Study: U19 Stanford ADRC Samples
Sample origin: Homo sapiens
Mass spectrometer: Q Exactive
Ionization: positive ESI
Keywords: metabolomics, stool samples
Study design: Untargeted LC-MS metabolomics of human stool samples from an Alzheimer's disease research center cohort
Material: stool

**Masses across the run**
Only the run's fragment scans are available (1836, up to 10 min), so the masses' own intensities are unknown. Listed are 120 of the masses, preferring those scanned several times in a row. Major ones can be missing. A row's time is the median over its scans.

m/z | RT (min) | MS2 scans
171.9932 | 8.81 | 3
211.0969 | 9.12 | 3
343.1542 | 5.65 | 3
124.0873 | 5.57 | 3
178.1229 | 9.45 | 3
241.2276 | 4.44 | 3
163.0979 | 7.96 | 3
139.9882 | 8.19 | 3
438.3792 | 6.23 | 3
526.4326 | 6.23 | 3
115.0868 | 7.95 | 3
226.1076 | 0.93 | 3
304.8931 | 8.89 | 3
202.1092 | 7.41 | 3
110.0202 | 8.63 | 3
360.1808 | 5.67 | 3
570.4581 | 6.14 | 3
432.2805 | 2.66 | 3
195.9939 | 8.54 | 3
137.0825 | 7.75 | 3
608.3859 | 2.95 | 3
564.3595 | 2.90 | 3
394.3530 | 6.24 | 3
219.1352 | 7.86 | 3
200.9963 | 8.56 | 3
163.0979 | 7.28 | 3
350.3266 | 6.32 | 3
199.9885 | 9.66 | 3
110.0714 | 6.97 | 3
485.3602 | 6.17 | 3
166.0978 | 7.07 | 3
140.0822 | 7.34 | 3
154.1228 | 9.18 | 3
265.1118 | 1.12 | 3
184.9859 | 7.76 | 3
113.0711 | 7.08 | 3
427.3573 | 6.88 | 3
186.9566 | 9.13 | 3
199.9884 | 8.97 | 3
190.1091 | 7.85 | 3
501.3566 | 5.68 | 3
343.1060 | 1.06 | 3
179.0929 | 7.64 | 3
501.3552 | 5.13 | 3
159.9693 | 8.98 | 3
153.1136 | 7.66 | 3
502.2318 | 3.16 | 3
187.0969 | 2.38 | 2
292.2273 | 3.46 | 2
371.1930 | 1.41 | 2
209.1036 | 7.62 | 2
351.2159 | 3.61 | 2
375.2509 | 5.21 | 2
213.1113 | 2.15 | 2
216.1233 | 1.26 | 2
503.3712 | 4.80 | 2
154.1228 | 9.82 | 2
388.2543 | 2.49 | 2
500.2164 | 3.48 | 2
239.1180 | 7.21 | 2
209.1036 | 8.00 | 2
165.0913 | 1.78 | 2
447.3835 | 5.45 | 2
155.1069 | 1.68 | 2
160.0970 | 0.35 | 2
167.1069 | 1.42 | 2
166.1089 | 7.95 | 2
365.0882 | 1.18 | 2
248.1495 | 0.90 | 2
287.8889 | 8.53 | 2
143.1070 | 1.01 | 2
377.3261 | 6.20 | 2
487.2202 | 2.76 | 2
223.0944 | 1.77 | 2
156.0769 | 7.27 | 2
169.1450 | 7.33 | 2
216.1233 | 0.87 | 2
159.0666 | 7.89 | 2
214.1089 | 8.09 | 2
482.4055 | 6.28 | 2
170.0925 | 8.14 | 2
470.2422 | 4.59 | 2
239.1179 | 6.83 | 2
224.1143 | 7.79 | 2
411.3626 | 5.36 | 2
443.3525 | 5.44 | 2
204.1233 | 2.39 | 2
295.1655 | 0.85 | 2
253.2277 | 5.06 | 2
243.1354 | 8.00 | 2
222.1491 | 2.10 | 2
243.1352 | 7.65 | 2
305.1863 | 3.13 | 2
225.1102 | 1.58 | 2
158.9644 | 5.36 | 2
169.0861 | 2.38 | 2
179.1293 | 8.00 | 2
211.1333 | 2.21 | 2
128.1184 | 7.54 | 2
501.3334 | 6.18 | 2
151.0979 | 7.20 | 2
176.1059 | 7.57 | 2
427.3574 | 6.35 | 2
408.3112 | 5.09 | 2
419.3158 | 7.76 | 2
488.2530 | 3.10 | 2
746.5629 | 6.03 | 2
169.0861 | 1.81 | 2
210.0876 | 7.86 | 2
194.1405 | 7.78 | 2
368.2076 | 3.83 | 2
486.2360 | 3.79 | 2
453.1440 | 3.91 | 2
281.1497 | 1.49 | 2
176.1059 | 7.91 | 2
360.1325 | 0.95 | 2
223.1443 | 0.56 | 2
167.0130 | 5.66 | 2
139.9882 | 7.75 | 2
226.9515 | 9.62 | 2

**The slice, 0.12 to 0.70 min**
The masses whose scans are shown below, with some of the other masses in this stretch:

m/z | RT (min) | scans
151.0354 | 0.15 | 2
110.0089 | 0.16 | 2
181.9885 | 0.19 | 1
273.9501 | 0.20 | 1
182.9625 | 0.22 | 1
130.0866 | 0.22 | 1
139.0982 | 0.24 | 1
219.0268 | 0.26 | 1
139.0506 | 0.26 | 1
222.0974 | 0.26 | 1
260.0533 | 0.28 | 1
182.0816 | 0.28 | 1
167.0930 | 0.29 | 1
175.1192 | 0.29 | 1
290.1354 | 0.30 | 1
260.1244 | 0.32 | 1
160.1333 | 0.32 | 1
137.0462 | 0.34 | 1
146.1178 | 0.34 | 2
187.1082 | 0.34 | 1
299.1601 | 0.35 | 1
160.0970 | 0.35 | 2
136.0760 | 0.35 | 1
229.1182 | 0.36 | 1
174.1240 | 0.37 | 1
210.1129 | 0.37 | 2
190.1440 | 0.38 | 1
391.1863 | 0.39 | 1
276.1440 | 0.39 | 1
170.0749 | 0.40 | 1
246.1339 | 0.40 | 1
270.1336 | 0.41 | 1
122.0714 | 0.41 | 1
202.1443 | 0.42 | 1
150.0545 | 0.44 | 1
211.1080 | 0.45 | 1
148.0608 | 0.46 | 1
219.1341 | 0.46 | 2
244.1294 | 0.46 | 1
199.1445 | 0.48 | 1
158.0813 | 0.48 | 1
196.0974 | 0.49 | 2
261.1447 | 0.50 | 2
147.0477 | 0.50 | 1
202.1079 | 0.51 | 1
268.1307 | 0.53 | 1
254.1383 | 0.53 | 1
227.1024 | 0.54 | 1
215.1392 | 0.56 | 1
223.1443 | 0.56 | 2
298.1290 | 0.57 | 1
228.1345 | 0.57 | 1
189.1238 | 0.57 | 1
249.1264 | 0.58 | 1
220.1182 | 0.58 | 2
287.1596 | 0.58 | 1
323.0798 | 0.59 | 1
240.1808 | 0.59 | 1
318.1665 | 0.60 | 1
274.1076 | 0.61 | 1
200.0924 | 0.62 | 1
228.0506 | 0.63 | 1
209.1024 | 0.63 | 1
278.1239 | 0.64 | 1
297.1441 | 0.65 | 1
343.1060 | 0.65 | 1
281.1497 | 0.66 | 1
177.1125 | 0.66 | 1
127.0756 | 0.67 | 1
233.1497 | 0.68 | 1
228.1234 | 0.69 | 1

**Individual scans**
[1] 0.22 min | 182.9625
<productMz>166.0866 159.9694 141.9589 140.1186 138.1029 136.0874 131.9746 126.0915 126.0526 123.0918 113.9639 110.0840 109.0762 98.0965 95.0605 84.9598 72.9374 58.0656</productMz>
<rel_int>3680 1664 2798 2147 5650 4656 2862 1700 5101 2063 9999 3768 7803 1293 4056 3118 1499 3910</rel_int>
Not annotated.

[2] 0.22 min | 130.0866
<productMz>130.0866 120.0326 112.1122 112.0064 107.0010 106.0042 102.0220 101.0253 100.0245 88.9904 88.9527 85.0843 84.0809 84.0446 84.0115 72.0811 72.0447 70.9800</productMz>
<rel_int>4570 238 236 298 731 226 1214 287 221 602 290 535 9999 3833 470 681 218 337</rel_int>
Likely formula C6H11NO2 ([M+H]+, ion C6H12NO2+). A better scan would help confirm this. Estimated probability 0.84.
Ranked candidates for C6H11NO2 [M+H]+: 0.08 2-iminohexanoic acid, CCCCC(=N)C(=O)O; 0.06 2-imino-3-methylpentanoic acid, CCC(C)C(=N)C(=O)O; 0.86 other
Annotated peaks: 72.0811: C4H10N+; 84.0446: C4H6NO+; 84.0809: C5H10N+; 130.0866: precursor

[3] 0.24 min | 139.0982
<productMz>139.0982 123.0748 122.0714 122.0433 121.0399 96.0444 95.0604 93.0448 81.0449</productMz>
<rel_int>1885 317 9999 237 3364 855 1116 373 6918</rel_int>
Composition C6H11N4+; not identified further. Estimated probability 1.00. Class: Diazines. May be an in-source fragment.
Annotated peaks: 81.0449: C4H5N2+; 95.0604: C5H7N2+; 122.0714: C6H8N3+; 139.0982: precursor

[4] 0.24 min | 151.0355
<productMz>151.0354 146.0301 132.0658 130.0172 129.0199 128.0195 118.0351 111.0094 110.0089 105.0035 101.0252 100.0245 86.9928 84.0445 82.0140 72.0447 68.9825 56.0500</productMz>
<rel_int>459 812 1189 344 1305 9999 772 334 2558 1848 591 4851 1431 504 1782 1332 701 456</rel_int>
Reads as magnesium adduct ion (MgC5H7N2O2+). Estimated probability 0.79.

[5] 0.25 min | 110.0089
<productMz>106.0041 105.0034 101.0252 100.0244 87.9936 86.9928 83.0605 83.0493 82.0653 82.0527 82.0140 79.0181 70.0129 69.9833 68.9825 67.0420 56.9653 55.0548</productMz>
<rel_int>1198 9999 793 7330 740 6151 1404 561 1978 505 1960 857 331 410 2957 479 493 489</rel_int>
Reads as magnesium adduct ion (MgC3H4NO2+). Estimated probability 0.96.

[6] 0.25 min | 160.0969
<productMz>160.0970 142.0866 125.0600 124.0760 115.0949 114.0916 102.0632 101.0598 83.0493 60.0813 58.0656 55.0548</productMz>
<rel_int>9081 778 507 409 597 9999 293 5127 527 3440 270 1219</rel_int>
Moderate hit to C2:0 N-Acyl 5-aminovaleric acid, CC(=O)NCCCCC(=O)O; C7H13NO3 as [M+H]+. The formula is firmer than the structure.
Annotated peaks: 55.0548: C4H7+; 58.0656: C3H8N+; 60.0813: C3H10N+; 83.0493: C5H7O+; 101.0598: C5H9O2+; 114.0916: C6H12NO+; 142.0866: C7H12NO2+; 160.0970: precursor

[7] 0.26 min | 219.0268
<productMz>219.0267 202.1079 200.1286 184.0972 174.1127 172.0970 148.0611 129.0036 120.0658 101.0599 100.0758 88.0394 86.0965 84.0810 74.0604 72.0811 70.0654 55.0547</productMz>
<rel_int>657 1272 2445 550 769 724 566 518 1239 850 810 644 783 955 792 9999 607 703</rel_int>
By mass alone: 88.0394 C3H6NO2+, 74.0604 C3H8NO+, 70.0654 C4H8N+.

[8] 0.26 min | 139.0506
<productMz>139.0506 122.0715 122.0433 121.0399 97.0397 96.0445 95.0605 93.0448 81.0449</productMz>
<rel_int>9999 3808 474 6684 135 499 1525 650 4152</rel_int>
[M+H]+ of C6H6N2O2; best candidate, uncertain: Urocanic acid, O=C(O)C=Cc1cnc[nH]1. Estimated probability 0.64.
Ranked candidates for C6H6N2O2 [M+H]+: 0.64 Urocanic acid, O=C(O)C=Cc1cnc[nH]1; 0.36 other
Annotated peaks: 81.0449: C4H5N2+; 93.0448: C5H5N2+; 95.0605: C5H7N2+; 96.0445: C5H6NO+; 121.0399: C6H5N2O+; 139.0506: precursor

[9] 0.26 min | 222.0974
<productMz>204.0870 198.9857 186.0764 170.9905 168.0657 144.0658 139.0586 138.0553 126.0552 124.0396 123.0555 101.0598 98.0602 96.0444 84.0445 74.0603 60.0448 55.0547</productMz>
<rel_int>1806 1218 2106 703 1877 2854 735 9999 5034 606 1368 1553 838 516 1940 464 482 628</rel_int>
Likely N-acetylglucosamine, CC(=O)NC1C(O)OC(CO)C(O)C1O or a close isomer (C8H15NO6, [M+H]+). Estimated probability 0.73.
Annotated peaks: 55.0547: C4H7+; 60.0448: C2H6NO+; 74.0603: C3H8NO+; 84.0445: C4H6NO+; 96.0444: C5H6NO+; 98.0602: C5H8NO+; 101.0598: C5H9O2+; 124.0396: C6H6NO2+; 126.0552: C6H8NO2+; 138.0553: C7H8NO2+; 144.0658: C6H10NO3+; 168.0657: C8H10NO3+; 186.0764: C8H12NO4+; 204.0870: C8H14NO5+

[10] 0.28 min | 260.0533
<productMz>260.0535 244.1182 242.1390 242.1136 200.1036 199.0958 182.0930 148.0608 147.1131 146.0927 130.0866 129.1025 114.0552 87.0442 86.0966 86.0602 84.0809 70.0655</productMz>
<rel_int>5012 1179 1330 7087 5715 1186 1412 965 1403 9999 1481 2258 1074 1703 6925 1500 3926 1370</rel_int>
Elutes with scan 9, and the two masses fit one molecule, C8H15NO6, as [M+H]+ there and [M+K]+ here. Going by this scan only: Best ion formula, uncertain: C6H15NO8P+. A better scan would help confirm this.

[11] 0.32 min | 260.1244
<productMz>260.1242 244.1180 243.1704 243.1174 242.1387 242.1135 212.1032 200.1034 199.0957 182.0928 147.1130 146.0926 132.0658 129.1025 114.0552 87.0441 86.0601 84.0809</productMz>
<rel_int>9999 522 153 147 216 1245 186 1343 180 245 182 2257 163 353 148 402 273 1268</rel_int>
Composition C10H18N3O5+; not identified further. Estimated probability 0.98.
Annotated peaks: 84.0809: C5H10N+; 86.0601: C4H8NO+; 87.0441: C4H7O2+; 114.0552: C5H8NO2+; 129.1025: C6H13N2O+; 132.0658: C5H10NO3+; 146.0926: C5H12N3O2+; 147.1130: C6H15N2O2+; 182.0928: C8H12N3O2+; 200.1034: C8H14N3O3+; 212.1032: C9H14N3O3+; 242.1135: C10H16N3O4+; 260.1242: precursor

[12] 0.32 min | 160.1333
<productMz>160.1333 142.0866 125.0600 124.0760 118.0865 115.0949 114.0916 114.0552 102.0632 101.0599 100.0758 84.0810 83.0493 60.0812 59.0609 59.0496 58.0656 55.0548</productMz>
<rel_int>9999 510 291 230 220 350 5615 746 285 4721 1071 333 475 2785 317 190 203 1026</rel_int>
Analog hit: Choline | C[N+](C)(C)CCO | [M]+ | delta +56.0262 | +C3H4O. Ion formula C8H18NO2+. Treat the relationship as a lead only.
Annotated peaks: 58.0656: C3H8N+; 60.0812: C3H10N+; 84.0810: C5H10N+; 100.0758: C5H10NO+; 101.0599: C5H9O2+; 114.0916: C6H12NO+; 160.1333: precursor

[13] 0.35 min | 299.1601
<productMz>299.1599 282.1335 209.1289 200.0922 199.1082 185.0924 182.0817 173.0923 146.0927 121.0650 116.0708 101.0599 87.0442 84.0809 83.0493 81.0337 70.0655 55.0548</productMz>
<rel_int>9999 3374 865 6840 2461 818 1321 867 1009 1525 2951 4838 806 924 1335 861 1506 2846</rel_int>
Formula only (level 4): C14H22N2O5, [M+H]+.
Annotated peaks: 55.0548: C4H7+; 70.0655: C4H8N+; 81.0337: C5H5O+; 83.0493: C5H7O+; 84.0809: C5H10N+; 87.0442: C4H7O2+; 101.0599: C5H9O2+; 116.0708: C5H10NO2+; 121.0650: C8H9O+; 173.0923: C7H13N2O3+; 182.0817: C9H12NO3+; 185.0924: C8H13N2O3+; 199.1082: C9H15N2O3+; 200.0922: C9H14NO4+; 209.1289: C11H17N2O2+; 282.1335: C14H20NO5+; 299.1599: precursor

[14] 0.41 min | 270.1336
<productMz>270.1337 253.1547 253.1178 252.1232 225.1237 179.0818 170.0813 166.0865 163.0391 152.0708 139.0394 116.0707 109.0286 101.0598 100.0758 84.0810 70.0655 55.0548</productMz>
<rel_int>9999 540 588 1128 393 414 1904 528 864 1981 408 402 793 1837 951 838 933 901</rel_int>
Composition C13H20NO5+; not identified further. Another ion of the same compound would help confirm this. Estimated probability 0.95.
Annotated peaks: 55.0548: C4H7+; 70.0655: C4H8N+; 84.0810: C5H10N+; 100.0758: C5H10NO+; 101.0598: C5H9O2+; 109.0286: C6H5O2+; 116.0707: C5H10NO2+; 139.0394: C7H7O3+; 152.0708: C8H10NO2+; 166.0865: C9H12NO2+; 170.0813: C8H12NO3+; 252.1232: C13H18NO4+; 270.1337: precursor

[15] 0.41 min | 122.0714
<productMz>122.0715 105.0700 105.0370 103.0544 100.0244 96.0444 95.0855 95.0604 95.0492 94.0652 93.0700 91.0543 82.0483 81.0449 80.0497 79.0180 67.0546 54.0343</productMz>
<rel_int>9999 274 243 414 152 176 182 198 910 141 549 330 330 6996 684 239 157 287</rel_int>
Composition C6H8N3+; not identified further. May be an in-source fragment. Estimated probability 1.00.
Annotated peaks: 54.0343: C3H4N+; 80.0497: C5H6N+; 81.0449: C4H5N2+; 122.0715: precursor

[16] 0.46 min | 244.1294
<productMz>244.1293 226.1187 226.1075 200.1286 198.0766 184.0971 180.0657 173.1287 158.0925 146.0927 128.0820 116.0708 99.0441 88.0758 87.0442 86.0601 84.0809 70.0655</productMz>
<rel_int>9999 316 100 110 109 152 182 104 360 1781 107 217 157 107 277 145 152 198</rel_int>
Likely formula C10H17N3O4 ([M+H]+, ion C10H18N3O4+). Estimated probability 0.84.
Annotated peaks: 70.0655: C4H8N+; 84.0809: C5H10N+; 86.0601: C4H8NO+; 87.0442: C4H7O2+; 88.0758: C4H10NO+; 99.0441: C5H7O2+; 116.0708: C5H10NO2+; 128.0820: C5H10N3O+; 146.0927: C5H12N3O2+; 158.0925: C6H12N3O2+; 173.1287: C8H17N2O2+; 180.0657: C9H10NO3+; 184.0971: C9H14NO3+; 198.0766: C9H12NO4+; 226.1187: C10H16N3O3+; 244.1293: precursor

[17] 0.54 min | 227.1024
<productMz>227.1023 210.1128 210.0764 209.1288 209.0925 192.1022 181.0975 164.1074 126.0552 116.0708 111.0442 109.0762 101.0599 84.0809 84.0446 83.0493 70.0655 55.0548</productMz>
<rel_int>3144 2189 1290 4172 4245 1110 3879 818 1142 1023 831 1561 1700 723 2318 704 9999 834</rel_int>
Comes out with scan 16, and together they fit one molecule, C10H17N3O4, as [M+H]+ there and [M+H-NH3]+ here. Going by this scan only: Likely Cyclo(Pro-Glu), O=C(O)CCC1NC(=O)C2CCCN2C1=O or a close isomer (C10H14N2O4, [M+H]+). Estimated probability 0.72.
Annotated peaks: 55.0548: C4H7+; 70.0655: C4H8N+; 83.0493: C5H7O+; 84.0446: C4H6NO+; 84.0809: C5H10N+; 101.0599: C5H9O2+; 109.0762: C6H9N2+; 111.0442: C6H7O2+; 116.0708: C5H10NO2+; 126.0552: C6H8NO2+; 181.0975: C9H13N2O2+; 209.0925: C10H13N2O3+; 210.0764: C10H12NO4+; 227.1023: precursor

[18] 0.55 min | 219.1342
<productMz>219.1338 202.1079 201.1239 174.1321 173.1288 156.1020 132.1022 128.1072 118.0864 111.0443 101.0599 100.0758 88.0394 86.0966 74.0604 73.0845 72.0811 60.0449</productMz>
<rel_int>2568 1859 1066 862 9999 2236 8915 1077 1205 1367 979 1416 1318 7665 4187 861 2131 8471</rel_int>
Likely formula C9H18N2O4 ([M+H]+, ion C9H19N2O4+). Estimated probability 0.98.
Ranked candidates for C9H18N2O4 [M+H]+: 0.06 Ser-Ile, CCC(C)C(NC(=O)C(N)CO)C(=O)O; 0.05 Serylleucine, CC(C)CC(NC(=O)C(N)CO)C(=O)O; 0.89 other
Annotated peaks: 60.0449: C2H6NO+; 72.0811: C4H10N+; 74.0604: C3H8NO+; 86.0966: C5H12N+; 88.0394: C3H6NO2+; 100.0758: C5H10NO+; 101.0599: C5H9O2+; 111.0443: C6H7O2+; 118.0864: C5H12NO2+; 128.1072: C7H14NO+; 132.1022: C6H14NO2+; 156.1020: C8H14NO2+; 173.1288: C8H17N2O2+; 201.1239: C9H17N2O3+; 202.1079: C9H16NO4+; 219.1338: precursor

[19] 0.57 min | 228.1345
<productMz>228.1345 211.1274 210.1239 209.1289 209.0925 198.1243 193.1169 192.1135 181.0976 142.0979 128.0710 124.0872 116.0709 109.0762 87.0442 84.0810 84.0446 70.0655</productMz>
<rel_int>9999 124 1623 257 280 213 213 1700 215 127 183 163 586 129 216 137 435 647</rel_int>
Composition C10H18N3O3+; not identified further. Estimated probability 0.91.
Ranked candidates for C10H17N3O3 [M+H]+: 0.17 CC(O)CNC(Cc1cncn1C)C(=O)O; 0.08 CC(CO)NC(Cc1cncn1C)C(=O)O; 0.75 other
Annotated peaks: 70.0655: C4H8N+; 84.0446: C4H6NO+; 84.0810: C5H10N+; 87.0442: C4H7O2+; 109.0762: C6H9N2+; 116.0709: C5H10NO2+; 124.0872: C6H10N3+; 128.0710: C6H10NO2+; 142.0979: C6H12N3O+; 181.0976: C9H13N2O2+; 192.1135: C10H14N3O+; 198.1243: C9H16N3O2+; 210.1239: C10H16N3O2+; 228.1345: precursor

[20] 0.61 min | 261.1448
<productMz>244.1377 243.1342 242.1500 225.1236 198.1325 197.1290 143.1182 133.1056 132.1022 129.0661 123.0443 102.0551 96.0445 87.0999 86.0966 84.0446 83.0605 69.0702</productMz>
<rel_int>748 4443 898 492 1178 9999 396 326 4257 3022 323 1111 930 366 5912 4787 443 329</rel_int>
Likely formula C11H20N2O5 ([M+H]+, ion C11H21N2O5+). Estimated probability 0.98.
Ranked candidates for C11H20N2O5 [M+H]+: 0.43 glutamylisoleucine, CCC(C)C(NC(=O)C(N)CCC(=O)O)C(=O)O; 0.03 Glu-Leu, CC(C)CC(NC(=O)C(N)CCC(=O)O)C(=O)O; 0.03 gamma-Glu-Ile, CCC(C)C(NC(=O)CCC(N)C(=O)O)C(=O)O; 0.51 other
Annotated peaks: 83.0605: C4H7N2+; 84.0446: C4H6NO+; 86.0966: C5H12N+; 96.0445: C5H6NO+; 102.0551: C4H8NO2+; 129.0661: C5H9N2O2+; 132.1022: C6H14NO2+; 197.1290: C10H17N2O2+; 225.1236: C11H17N2O3+; 243.1342: C11H19N2O4+

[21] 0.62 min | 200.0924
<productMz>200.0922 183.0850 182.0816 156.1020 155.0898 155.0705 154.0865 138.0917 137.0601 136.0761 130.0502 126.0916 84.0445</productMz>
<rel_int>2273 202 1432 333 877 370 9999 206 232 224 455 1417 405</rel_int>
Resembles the [M+H]+ spectrum of Penicillic acid (C=C(C)C(=O)C(=CC(=O)O)OC, m/z 171.0652); the precursor differs by +CH3N. Likely C9H13NO4, observed as [M+H]+. The formula is firmer than the structure.
Annotated peaks: 126.0916: C7H12NO+; 154.0865: C8H12NO2+; 156.1020: C8H14NO2+; 182.0816: C9H12NO3+; 200.0922: precursor

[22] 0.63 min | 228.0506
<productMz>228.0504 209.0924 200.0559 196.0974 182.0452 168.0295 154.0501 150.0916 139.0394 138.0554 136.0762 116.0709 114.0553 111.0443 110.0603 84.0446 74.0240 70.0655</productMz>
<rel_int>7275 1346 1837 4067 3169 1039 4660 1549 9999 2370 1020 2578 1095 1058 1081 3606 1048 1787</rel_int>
Likely formula C9H9NO6 ([M+H]+, ion C9H10NO6+). Estimated probability 0.73.
Annotated peaks: 74.0240: C2H4NO2+; 84.0446: C4H6NO+; 110.0603: C6H8NO+; 111.0443: C6H7O2+; 114.0553: C5H8NO2+; 138.0554: C7H8NO2+; 139.0394: C7H7O3+; 154.0501: C7H8NO3+; 168.0295: C7H6NO4+; 182.0452: C8H8NO4+; 200.0559: C8H10NO5+; 228.0504: precursor

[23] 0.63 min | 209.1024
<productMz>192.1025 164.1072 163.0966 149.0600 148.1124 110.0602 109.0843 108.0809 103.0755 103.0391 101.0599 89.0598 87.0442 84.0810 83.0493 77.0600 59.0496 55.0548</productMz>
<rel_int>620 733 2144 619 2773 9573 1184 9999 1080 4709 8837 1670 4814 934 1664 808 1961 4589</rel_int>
Composition C8H17O6+; not identified further. Estimated probability 0.97.
Annotated peaks: 55.0548: C4H7+; 59.0496: C3H7O+; 77.0600: C3H9O2+; 83.0493: C5H7O+; 87.0442: C4H7O2+; 89.0598: C4H9O2+; 101.0599: C5H9O2+; 103.0391: C4H7O3+; 103.0755: C5H11O2+; 163.0966: C7H15O4+

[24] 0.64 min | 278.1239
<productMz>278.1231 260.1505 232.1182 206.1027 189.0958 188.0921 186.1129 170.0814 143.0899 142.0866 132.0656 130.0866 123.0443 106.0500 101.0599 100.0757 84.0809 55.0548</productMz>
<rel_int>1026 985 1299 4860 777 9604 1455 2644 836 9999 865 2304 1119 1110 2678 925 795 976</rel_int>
Likely formula C11H19NO7 ([M+H]+, ion C11H20NO7+). Estimated probability 0.97. Class: Carboxylic acids and derivatives.
Annotated peaks: 55.0548: C4H7+; 84.0809: C5H10N+; 100.0757: C5H10NO+; 101.0599: C5H9O2+; 106.0500: C3H8NO3+; 123.0443: C7H7O2+; 130.0866: C6H12NO2+; 132.0656: C5H10NO3+; 142.0866: C7H12NO2+; 170.0814: C8H12NO3+; 186.1129: C9H16NO3+; 188.0921: C8H14NO4+; 206.1027: C8H16NO5+; 232.1182: C10H18NO5+; 278.1231: precursor

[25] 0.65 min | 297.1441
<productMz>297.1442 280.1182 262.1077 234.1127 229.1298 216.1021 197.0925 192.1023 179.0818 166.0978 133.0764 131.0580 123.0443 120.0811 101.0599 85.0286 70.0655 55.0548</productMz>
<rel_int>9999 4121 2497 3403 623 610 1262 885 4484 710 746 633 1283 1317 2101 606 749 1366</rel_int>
Precursor ion composition C14H21N2O5+; no structure assigned.
Annotated peaks: 55.0548: C4H7+; 70.0655: C4H8N+; 85.0286: C4H5O2+; 101.0599: C5H9O2+; 120.0811: C8H10N+; 123.0443: C7H7O2+; 133.0764: C8H9N2+; 179.0818: C9H11N2O2+; 192.1023: C11H14NO2+; 197.0925: C9H13N2O3+; 216.1021: C13H14NO2+; 234.1127: C13H16NO3+; 262.1077: C14H16NO4+; 280.1182: C14H18NO5+; 297.1442: precursor

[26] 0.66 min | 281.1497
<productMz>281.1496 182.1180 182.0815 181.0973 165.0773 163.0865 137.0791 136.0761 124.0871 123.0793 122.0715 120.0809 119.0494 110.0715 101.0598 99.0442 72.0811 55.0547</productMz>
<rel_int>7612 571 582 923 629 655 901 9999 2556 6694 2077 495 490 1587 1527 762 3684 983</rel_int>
[M+H]+ of C14H20N2O4; a weak lead is Tyrosyl-Valine, CC(C)C(NC(=O)C(N)Cc1ccc(O)cc1)C(=O)O or something close to it. Estimated probability 0.63. Class: Carboxylic acids and derivatives.
Ranked candidates for C14H20N2O4 [M+H]+: 0.24 Tyrosyl-Valine, CC(C)C(NC(=O)C(N)Cc1ccc(O)cc1)C(=O)O; 0.76 other
Annotated peaks: 55.0547: C4H7+; 72.0811: C4H10N+; 99.0442: C5H7O2+; 101.0598: C5H9O2+; 119.0494: C8H7O+; 120.0809: C8H10N+; 136.0761: C8H10NO+; 163.0865: C9H11N2O+; 181.0973: C9H13N2O2+; 182.0815: C9H12NO3+; 182.1180: C10H16NO2+; 281.1496: precursor

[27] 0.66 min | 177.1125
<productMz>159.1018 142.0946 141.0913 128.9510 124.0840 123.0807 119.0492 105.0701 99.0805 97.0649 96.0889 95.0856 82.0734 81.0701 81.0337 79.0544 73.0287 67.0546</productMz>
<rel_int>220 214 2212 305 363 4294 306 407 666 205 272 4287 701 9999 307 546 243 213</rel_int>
Likely formula C8H16O4 ([M+H]+, ion C8H17O4+). A better scan would help confirm this. Estimated probability 0.81.
Ranked candidates for C8H16O4 [M+H]+: 0.14 CC(O)C1(O)CCC(O)OC1C (in silico); 0.03 2,3-Dihydropyrenophorolic acid, CC(O)CCC(O)CCC(=O)O; 0.83 other
Annotated peaks: 79.0544: C6H7+; 81.0701: C6H9+; 95.0856: C7H11+; 99.0805: C6H11O+; 105.0701: C8H9+; 123.0807: C8H11O+; 141.0913: C8H13O2+

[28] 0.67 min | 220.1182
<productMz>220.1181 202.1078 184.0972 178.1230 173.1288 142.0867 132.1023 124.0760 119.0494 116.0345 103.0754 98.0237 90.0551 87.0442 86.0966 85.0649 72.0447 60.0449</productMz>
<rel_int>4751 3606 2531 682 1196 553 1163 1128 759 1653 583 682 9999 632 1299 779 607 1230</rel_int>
C9H17NO5, [M+H]+: pantothenic acid or an isomer (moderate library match). CC(C)(CO)C(O)C(=O)NCCC(=O)O.
Annotated peaks: 72.0447: C3H6NO+; 85.0649: C5H9O+; 86.0966: C5H12N+; 90.0551: C3H8NO2+; 98.0237: C4H4NO2+; 103.0754: C5H11O2+; 116.0345: C4H6NO3+; 124.0760: C7H10NO+; 142.0867: C7H12NO2+; 184.0972: C9H14NO3+; 202.1078: C9H16NO4+; 220.1181: precursor

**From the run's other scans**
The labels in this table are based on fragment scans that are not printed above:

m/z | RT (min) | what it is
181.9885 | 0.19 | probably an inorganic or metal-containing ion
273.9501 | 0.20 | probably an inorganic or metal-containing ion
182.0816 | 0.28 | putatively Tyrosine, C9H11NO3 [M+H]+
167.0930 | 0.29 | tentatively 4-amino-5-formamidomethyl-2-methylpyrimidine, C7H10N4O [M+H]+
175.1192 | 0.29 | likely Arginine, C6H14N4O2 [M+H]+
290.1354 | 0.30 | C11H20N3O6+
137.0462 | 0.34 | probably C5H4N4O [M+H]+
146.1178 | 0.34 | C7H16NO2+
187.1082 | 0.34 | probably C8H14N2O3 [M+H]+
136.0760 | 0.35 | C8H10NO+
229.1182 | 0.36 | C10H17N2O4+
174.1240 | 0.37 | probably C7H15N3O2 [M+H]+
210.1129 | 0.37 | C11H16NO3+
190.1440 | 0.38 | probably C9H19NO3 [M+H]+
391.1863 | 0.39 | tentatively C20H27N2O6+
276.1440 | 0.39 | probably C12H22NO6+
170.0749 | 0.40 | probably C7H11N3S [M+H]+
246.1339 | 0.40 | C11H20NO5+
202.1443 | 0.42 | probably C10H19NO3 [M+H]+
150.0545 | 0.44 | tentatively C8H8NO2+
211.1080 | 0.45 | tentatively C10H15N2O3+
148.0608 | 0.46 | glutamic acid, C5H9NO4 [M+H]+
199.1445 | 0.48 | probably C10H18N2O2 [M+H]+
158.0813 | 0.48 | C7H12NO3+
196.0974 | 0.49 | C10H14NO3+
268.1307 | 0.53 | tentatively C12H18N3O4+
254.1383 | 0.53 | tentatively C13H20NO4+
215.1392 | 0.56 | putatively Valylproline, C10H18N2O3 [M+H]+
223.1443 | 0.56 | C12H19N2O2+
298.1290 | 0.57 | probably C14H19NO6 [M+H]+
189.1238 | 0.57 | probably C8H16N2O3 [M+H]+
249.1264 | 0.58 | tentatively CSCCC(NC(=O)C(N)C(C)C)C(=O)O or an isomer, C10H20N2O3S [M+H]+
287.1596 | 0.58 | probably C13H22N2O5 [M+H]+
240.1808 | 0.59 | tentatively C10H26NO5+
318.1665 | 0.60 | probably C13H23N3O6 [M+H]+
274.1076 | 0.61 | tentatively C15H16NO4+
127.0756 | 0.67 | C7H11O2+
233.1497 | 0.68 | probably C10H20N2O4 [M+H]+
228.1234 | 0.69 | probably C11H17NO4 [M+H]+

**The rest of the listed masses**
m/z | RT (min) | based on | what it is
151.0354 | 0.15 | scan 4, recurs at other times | probably a magnesium adduct ion (perhaps background, or a peak's tail)
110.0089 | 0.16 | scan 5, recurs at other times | probably a magnesium adduct ion (perhaps background, or a peak's tail)
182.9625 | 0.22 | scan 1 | unknown
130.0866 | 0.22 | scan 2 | probably C6H11NO2 [M+H]+
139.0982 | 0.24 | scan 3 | C6H11N4+
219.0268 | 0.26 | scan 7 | unknown
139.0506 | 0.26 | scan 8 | tentatively Urocanic acid, C6H6N2O2 [M+H]+
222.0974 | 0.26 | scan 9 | likely N-acetylglucosamine or an isomer, C8H15NO6 [M+H]+
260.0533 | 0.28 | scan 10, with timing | tentatively C6H15NO8P+, though it may just be [M+K]+ of the molecule that gives 222.0974 (likely N-acetylglucosamine or an isomer)
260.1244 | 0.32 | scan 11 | C10H18N3O5+
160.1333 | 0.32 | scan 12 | C8H18NO2+
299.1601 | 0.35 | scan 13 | probably C14H22N2O5 [M+H]+
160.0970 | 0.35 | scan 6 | tentatively C2:0 N-Acyl 5-aminovaleric acid or an isomer, C7H13NO3 [M+H]+
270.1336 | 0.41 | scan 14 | probably C13H20NO5+
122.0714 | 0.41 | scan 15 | C6H8N3+
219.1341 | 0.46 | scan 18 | probably C9H18N2O4 [M+H]+
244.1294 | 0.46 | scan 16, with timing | probably [M+NH4]+ of the molecule that gives 227.1024 (likely Cyclo(Pro-Glu) or an isomer)
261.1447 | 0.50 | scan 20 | probably C11H20N2O5 [M+H]+
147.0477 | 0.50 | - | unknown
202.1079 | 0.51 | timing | probably [M+H-NH3]+ of the molecule that gives 219.1341 (C9H18N2O4)
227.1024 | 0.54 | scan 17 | likely Cyclo(Pro-Glu) or an isomer, C10H14N2O4 [M+H]+
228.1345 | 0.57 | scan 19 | C10H18N3O3+
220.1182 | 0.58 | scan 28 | tentatively pantothenic acid or an isomer, C9H17NO5 [M+H]+
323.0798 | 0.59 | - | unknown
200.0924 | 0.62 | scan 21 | probably C9H13NO4 [M+H]+
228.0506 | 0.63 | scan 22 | probably C9H9NO6 [M+H]+
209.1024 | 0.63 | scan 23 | C8H17O6+
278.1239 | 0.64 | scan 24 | probably C11H19NO7 [M+H]+
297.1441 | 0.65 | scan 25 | C14H21N2O5+
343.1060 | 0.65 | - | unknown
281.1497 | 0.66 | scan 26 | tentatively Tyrosyl-Valine or an isomer, C14H20N2O4 [M+H]+
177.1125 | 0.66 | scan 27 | probably C8H16O4 [M+H]+

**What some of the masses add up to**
- At 0.46 min, 2 masses probably come from one molecule, C9H18N2O4: 219.1341 [M+H]+ and 202.1079 [M+H-NH3]+.
- At 0.54 min, 2 masses probably come from one molecule, likely Cyclo(Pro-Glu) or an isomer (C10H14N2O4): 227.1024 [M+H]+ and 244.1294 [M+NH4]+.